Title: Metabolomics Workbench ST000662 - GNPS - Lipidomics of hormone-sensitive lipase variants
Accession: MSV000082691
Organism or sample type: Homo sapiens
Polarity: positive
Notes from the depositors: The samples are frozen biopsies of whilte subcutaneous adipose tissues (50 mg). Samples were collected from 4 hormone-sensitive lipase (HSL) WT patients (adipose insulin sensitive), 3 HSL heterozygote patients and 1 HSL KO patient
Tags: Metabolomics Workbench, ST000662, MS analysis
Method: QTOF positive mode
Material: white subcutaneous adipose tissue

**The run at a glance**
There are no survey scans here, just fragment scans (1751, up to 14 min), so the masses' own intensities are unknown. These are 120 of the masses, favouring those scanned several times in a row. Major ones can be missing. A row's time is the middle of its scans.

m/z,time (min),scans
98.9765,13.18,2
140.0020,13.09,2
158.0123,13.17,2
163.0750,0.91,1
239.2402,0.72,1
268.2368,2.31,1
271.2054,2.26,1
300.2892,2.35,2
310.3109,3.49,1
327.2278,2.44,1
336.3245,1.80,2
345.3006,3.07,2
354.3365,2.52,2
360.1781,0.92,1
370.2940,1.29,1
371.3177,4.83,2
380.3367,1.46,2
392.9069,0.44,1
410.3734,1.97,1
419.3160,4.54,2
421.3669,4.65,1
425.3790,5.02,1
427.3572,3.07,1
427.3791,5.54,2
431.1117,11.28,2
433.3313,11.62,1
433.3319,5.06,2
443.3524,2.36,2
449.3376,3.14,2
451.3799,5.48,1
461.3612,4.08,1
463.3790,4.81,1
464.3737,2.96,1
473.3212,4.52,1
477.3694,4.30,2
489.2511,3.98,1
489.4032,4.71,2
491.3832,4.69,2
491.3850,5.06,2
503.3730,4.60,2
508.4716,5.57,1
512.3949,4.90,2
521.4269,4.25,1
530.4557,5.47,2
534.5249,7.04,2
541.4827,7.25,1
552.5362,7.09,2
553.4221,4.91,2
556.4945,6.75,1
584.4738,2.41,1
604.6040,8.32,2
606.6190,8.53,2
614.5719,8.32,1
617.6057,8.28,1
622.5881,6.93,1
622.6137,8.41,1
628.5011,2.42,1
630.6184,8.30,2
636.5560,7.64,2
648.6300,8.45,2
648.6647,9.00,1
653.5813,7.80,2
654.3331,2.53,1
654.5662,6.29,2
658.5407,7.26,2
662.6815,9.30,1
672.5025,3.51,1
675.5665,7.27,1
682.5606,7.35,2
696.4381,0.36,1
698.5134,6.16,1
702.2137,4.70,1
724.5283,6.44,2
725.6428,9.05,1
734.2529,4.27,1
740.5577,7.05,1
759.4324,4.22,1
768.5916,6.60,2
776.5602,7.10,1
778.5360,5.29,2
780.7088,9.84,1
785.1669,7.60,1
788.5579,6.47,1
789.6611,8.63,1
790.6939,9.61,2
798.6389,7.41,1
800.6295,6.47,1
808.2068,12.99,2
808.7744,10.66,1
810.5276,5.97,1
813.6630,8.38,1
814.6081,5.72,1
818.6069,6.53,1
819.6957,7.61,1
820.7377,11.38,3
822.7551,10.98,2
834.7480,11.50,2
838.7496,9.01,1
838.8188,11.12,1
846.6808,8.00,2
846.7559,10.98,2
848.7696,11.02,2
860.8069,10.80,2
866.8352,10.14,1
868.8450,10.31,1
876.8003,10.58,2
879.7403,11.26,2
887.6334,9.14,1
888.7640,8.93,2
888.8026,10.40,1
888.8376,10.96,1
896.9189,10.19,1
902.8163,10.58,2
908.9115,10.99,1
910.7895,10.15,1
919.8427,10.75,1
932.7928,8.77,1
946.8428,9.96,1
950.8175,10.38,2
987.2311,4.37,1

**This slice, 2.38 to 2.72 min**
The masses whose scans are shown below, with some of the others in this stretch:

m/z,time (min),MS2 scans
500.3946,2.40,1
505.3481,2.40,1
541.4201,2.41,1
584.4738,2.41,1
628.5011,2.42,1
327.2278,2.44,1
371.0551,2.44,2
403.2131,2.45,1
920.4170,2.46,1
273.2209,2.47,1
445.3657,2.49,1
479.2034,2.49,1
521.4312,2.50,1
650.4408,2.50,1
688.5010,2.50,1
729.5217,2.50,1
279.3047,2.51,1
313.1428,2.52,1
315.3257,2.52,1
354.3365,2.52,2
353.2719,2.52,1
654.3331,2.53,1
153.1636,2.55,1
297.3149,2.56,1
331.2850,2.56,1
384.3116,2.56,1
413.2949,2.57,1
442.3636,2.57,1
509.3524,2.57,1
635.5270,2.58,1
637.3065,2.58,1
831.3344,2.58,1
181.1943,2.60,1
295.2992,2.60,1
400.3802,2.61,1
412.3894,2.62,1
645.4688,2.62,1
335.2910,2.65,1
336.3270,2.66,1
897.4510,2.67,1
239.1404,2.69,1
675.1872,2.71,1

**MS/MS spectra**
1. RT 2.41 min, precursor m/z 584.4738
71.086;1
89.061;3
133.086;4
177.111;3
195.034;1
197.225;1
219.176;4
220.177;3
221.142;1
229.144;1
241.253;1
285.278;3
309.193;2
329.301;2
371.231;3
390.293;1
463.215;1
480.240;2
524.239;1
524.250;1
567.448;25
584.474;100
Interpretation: Precursor loses NH3 to 567.448. Tentative composition C30H66NO9+. The call may need more than this one scan. Confidence 0.67.
Structure candidates for C30H62O9 [M+NH4]+, most likely first: CCCCCCCCCCCCCCOCCOCCOCCOCCOCCOCCOCCOCCO, p=27%; CCCCCCCCCCCCC(C)OCCOCCOCCOCCOCCOCCOCCOCCO (in silico), p=3%; not listed, p=70%

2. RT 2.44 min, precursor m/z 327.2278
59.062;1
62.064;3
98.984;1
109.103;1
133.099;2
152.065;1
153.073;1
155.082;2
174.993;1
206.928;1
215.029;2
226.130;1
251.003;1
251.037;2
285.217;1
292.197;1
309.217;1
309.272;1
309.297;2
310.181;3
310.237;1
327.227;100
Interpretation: Precursor loses H2O to 309.217, C2H2O to 285.217. Low-mass fragments fit 59.062 C2H7N2+. No formula scored well. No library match.

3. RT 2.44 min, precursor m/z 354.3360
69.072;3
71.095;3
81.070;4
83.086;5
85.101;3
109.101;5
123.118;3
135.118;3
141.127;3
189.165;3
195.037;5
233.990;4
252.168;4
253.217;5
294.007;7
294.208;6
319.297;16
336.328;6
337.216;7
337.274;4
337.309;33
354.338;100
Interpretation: Composition C22H44NO2+; not identified further. Confidence 0.94.

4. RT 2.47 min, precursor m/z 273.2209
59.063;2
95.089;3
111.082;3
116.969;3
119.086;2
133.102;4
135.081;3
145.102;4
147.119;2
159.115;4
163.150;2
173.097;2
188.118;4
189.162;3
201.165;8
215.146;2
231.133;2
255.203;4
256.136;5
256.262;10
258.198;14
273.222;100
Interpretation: Peaks explained: 201.165 C15H21+, 173.097 C12H13O+, 145.102 C11H13+, 135.081 C9H11O+, 133.102 C10H13+, 119.086 C9H11+. Tentative composition C19H29O+.

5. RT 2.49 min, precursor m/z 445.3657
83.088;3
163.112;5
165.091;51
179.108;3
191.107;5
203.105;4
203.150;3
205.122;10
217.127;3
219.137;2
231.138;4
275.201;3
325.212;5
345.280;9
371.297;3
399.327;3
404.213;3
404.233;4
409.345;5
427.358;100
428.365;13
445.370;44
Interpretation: Assigned ions: 427.358 C29H47O2+, 409.345 C29H45O+, 345.280 C23H37O2+, 205.122 C13H17O2+, 191.107 C12H15O2+, 165.091 C10H13O2+. Composition C29H49O3+; not identified further. Confidence 1.00.
Structure candidates for C29H48O3 [M+H]+, most likely first: Cc1c(C)c2c(c(C)c1O)CCC(C)(CCCC(C)CCCC(C)CCCC(C)C=O)O2 (in silico), p=9%; CC(C)=CCCC(C)CCCC(C)CCCC(C)(O)CCC1=C(C)C(=O)C(C)=C(C)C1=O, p=3%; not listed, p=88%

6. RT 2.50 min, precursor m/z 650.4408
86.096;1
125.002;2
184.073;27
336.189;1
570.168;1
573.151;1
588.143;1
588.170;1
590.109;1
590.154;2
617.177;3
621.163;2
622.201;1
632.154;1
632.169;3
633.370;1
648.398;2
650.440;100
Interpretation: Probably PC 25:1;O, C33H64NO9P, as [M+H]+. Confidence 0.78.

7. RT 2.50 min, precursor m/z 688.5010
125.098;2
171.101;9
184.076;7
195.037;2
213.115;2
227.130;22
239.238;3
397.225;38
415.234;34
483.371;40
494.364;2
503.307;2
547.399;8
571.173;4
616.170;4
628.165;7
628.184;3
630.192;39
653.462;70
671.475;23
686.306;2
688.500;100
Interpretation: Precursor loses NH3 to 671.475, H2O + NH3 to 653.462. Tentative composition C37H70NO10+.

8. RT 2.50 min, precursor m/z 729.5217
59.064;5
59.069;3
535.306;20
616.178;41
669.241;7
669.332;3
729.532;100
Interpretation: Tentative composition C39H73N2O10+. This ion alone may not settle the call.

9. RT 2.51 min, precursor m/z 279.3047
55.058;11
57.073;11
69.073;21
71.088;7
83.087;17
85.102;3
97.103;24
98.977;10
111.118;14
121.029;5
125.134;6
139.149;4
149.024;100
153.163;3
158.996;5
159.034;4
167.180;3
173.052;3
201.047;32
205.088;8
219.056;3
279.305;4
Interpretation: Fragment formulas: 125.134 C9H17+, 111.118 C8H15+. Composition C20H39+; not identified further. Some main peaks are unassigned, so the spectrum may be mixed.

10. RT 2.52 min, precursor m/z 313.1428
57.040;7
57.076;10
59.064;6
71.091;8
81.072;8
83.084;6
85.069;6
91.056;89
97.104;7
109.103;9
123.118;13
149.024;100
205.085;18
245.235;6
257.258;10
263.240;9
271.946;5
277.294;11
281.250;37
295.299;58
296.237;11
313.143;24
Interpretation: Tentatively Benzyl butyl phthalate, CCCCOC(=O)c1ccccc1C(=O)OCc1ccccc1 or a related isomer (C19H20O4, [M+H]+).

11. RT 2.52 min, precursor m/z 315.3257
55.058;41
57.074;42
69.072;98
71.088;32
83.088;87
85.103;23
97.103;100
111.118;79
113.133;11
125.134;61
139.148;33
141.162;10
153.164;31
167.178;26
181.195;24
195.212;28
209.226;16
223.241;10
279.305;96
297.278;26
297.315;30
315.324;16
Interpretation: Precursor loses H2O to 297.315, 2 H2O to 279.305. Tentative composition C20H43O2+. This ion alone may not settle the call. Some main peaks are unassigned, so the spectrum may be mixed.

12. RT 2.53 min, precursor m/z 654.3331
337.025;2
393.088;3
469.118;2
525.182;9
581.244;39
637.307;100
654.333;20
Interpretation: Precursor loses NH3 to 637.307. Tentatively CC(C)(C)c1ccc(OP2(=O)OCC3(CO2)COP(=O)(Oc2ccc(C(C)(C)C)cc2C(C)(C)C)OC3)c(C(C)(C)C)c1 (C33H50O8P2, [M+NH4]+). This scan alone may not settle the call. Confidence 0.58.
Structure candidates for C33H50O8P2 [M+NH4]+, most likely first: CC(C)(C)c1ccc(OP2(=O)OCC3(CO2)COP(=O)(Oc2ccc(C(C)(C)C)cc2C(C)(C)C)OC3)c(C(C)(C)C)c1, p=58%; not listed, p=42%

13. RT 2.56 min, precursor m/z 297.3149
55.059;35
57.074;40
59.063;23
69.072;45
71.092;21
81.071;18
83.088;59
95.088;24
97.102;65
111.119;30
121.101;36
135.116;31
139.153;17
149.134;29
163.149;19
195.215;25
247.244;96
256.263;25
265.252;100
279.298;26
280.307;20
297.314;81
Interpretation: Tentative composition C20H41O+. Some main peaks are unassigned, so the spectrum may be mixed.

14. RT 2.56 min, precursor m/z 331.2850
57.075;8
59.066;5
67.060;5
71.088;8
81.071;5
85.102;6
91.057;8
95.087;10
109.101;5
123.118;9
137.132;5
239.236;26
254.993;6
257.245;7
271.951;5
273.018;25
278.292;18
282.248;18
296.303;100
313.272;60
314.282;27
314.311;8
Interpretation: C19H39O4+; most likely C19H38O4 as [M+H]+. No structure assigned. Some main peaks are unassigned, so the spectrum may be mixed.

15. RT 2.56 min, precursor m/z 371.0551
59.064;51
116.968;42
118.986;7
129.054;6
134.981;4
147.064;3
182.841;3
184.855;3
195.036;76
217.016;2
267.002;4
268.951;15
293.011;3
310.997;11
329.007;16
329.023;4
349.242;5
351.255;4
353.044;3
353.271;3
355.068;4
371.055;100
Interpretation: Likely metal adduct ion. This scan alone may not settle the call. Confidence 0.75.

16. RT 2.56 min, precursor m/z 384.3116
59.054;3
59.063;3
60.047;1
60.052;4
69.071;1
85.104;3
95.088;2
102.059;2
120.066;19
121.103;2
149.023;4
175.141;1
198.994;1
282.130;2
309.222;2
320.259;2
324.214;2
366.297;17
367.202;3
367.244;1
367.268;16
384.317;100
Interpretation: Low-mass fragments fit 121.103 C9H13+, 120.066 C4H10NO3+. No formula scored well. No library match.

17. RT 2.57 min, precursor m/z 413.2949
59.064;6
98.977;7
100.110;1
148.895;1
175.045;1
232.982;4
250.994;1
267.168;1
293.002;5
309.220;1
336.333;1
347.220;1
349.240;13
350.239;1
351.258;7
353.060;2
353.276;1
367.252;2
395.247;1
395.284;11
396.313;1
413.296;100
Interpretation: Precursor loses H2O to 395.284, C2H6O to 367.252, C2H4O2 to 353.276. No formula scored well. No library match.

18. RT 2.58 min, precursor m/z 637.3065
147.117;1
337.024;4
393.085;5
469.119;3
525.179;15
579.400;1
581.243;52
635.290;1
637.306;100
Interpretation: Elutes with scan 12, and together they fit one molecule, C33H50O8P2, as [M+NH4]+ there and [M+H]+ here. So this ion is probably C33H51O8P2+.

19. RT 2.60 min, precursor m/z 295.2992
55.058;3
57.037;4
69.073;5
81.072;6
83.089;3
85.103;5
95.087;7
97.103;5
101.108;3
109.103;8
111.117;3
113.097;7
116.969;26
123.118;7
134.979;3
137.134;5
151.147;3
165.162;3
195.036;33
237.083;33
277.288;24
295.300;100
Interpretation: Precursor loses H2O to 277.288. Tentative composition C20H39O+.

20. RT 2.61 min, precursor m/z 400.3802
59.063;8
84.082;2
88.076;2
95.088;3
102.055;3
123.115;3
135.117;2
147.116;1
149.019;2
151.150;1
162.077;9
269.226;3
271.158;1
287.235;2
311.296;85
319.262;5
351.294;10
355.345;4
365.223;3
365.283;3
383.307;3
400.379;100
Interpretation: Formula candidates: C24H50NO3+ 0.41. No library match.

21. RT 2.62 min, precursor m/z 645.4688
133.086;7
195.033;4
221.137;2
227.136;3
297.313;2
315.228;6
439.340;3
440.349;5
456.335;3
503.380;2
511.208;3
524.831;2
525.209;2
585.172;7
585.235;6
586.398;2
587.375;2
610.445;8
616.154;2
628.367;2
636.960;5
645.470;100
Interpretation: Precursor loses C3H9N to 586.398. No formula scored well. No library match.

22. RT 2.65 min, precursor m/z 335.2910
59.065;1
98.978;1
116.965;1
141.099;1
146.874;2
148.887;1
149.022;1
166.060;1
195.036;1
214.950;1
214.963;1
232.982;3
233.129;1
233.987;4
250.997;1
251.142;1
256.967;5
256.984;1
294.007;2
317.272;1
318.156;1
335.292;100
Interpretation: Tentative composition C20H40NaO2+. This ion alone may not settle the call.

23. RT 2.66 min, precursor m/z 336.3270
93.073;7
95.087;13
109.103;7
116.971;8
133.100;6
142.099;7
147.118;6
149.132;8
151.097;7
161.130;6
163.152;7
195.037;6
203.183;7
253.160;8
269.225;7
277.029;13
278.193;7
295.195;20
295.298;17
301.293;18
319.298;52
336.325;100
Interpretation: Tentative composition C22H42NO+.

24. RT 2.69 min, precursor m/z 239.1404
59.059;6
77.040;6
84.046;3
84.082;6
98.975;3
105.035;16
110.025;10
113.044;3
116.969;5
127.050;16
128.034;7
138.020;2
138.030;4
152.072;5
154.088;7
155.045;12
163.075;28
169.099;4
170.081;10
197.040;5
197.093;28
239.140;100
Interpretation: Precursor loses C3H6 to 197.093. Low-mass fragments fit 154.088 C8H12NO2+, 152.072 C8H10NO2+, 127.050 C5H7N2O2+, 110.025 C5H4NO2+, 84.046 C4H6NO+. Formula candidates: C12H19N2O3+ 0.13. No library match.

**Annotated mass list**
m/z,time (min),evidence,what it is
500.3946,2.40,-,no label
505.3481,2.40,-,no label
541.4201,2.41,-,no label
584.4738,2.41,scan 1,tentatively C30H66NO9+
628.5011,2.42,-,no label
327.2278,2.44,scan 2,no label
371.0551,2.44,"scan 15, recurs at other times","probably a metal adduct ion (perhaps background, or a peak's tail)"
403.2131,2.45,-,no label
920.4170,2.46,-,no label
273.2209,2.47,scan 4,tentatively C19H29O+
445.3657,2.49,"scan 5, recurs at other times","C29H49O3+ (perhaps background, or a peak's tail)"
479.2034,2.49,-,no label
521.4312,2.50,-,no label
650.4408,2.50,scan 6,"likely PC 25:1;O, C33H64NO9P [M+H]+"
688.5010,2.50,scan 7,tentatively C37H70NO10+
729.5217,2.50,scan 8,tentatively C39H73N2O10+
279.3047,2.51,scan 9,probably C20H39+ (the spectrum may be mixed)
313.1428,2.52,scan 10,"tentatively Benzyl butyl phthalate or an isomer, C19H20O4 [M+H]+, usually a lab contaminant"
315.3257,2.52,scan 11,tentatively C20H43O2+ (the spectrum may be mixed)
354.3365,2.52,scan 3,C22H44NO2+
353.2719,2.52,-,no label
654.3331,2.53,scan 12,"tentatively CC(C)(C)c1ccc(OP2(=O)OCC3(CO2)COP(=O)(Oc2ccc(C(C)(C)C)cc2C(C)(C)C)OC3)c(C(C)(C)C)c1, C33H50O8P2 [M+NH4]+, usually a lab contaminant"
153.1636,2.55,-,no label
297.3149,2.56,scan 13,tentatively C20H41O+ (the spectrum may be mixed)
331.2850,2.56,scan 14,probably C19H38O4 [M+H]+ (the spectrum may be mixed)
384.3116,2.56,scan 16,no label
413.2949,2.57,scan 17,no label
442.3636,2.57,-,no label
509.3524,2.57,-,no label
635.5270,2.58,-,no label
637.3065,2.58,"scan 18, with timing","probably [M+H]+ of the molecule that gives 654.3331 (C33H50O8P2), usually a lab contaminant"
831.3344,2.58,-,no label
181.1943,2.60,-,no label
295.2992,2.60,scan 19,tentatively C20H39O+
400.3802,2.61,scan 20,no label
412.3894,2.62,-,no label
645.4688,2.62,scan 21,no label
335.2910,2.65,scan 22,tentatively C20H40NaO2+
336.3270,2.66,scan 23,tentatively C22H42NO+
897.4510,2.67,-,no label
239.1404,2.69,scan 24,no label
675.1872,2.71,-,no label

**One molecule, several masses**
- At 2.53 min, 2 masses probably come from one molecule, tentatively CC(C)(C)c1ccc(OP2(=O)OCC3(CO2)COP(=O)(Oc2ccc(C(C)(C)C)cc2C(C)(C)C)OC3)c(C(C)(C)C)c1 (C33H50O8P2), usually a lab contaminant: 654.3331 [M+NH4]+ and 637.3065 [M+H]+.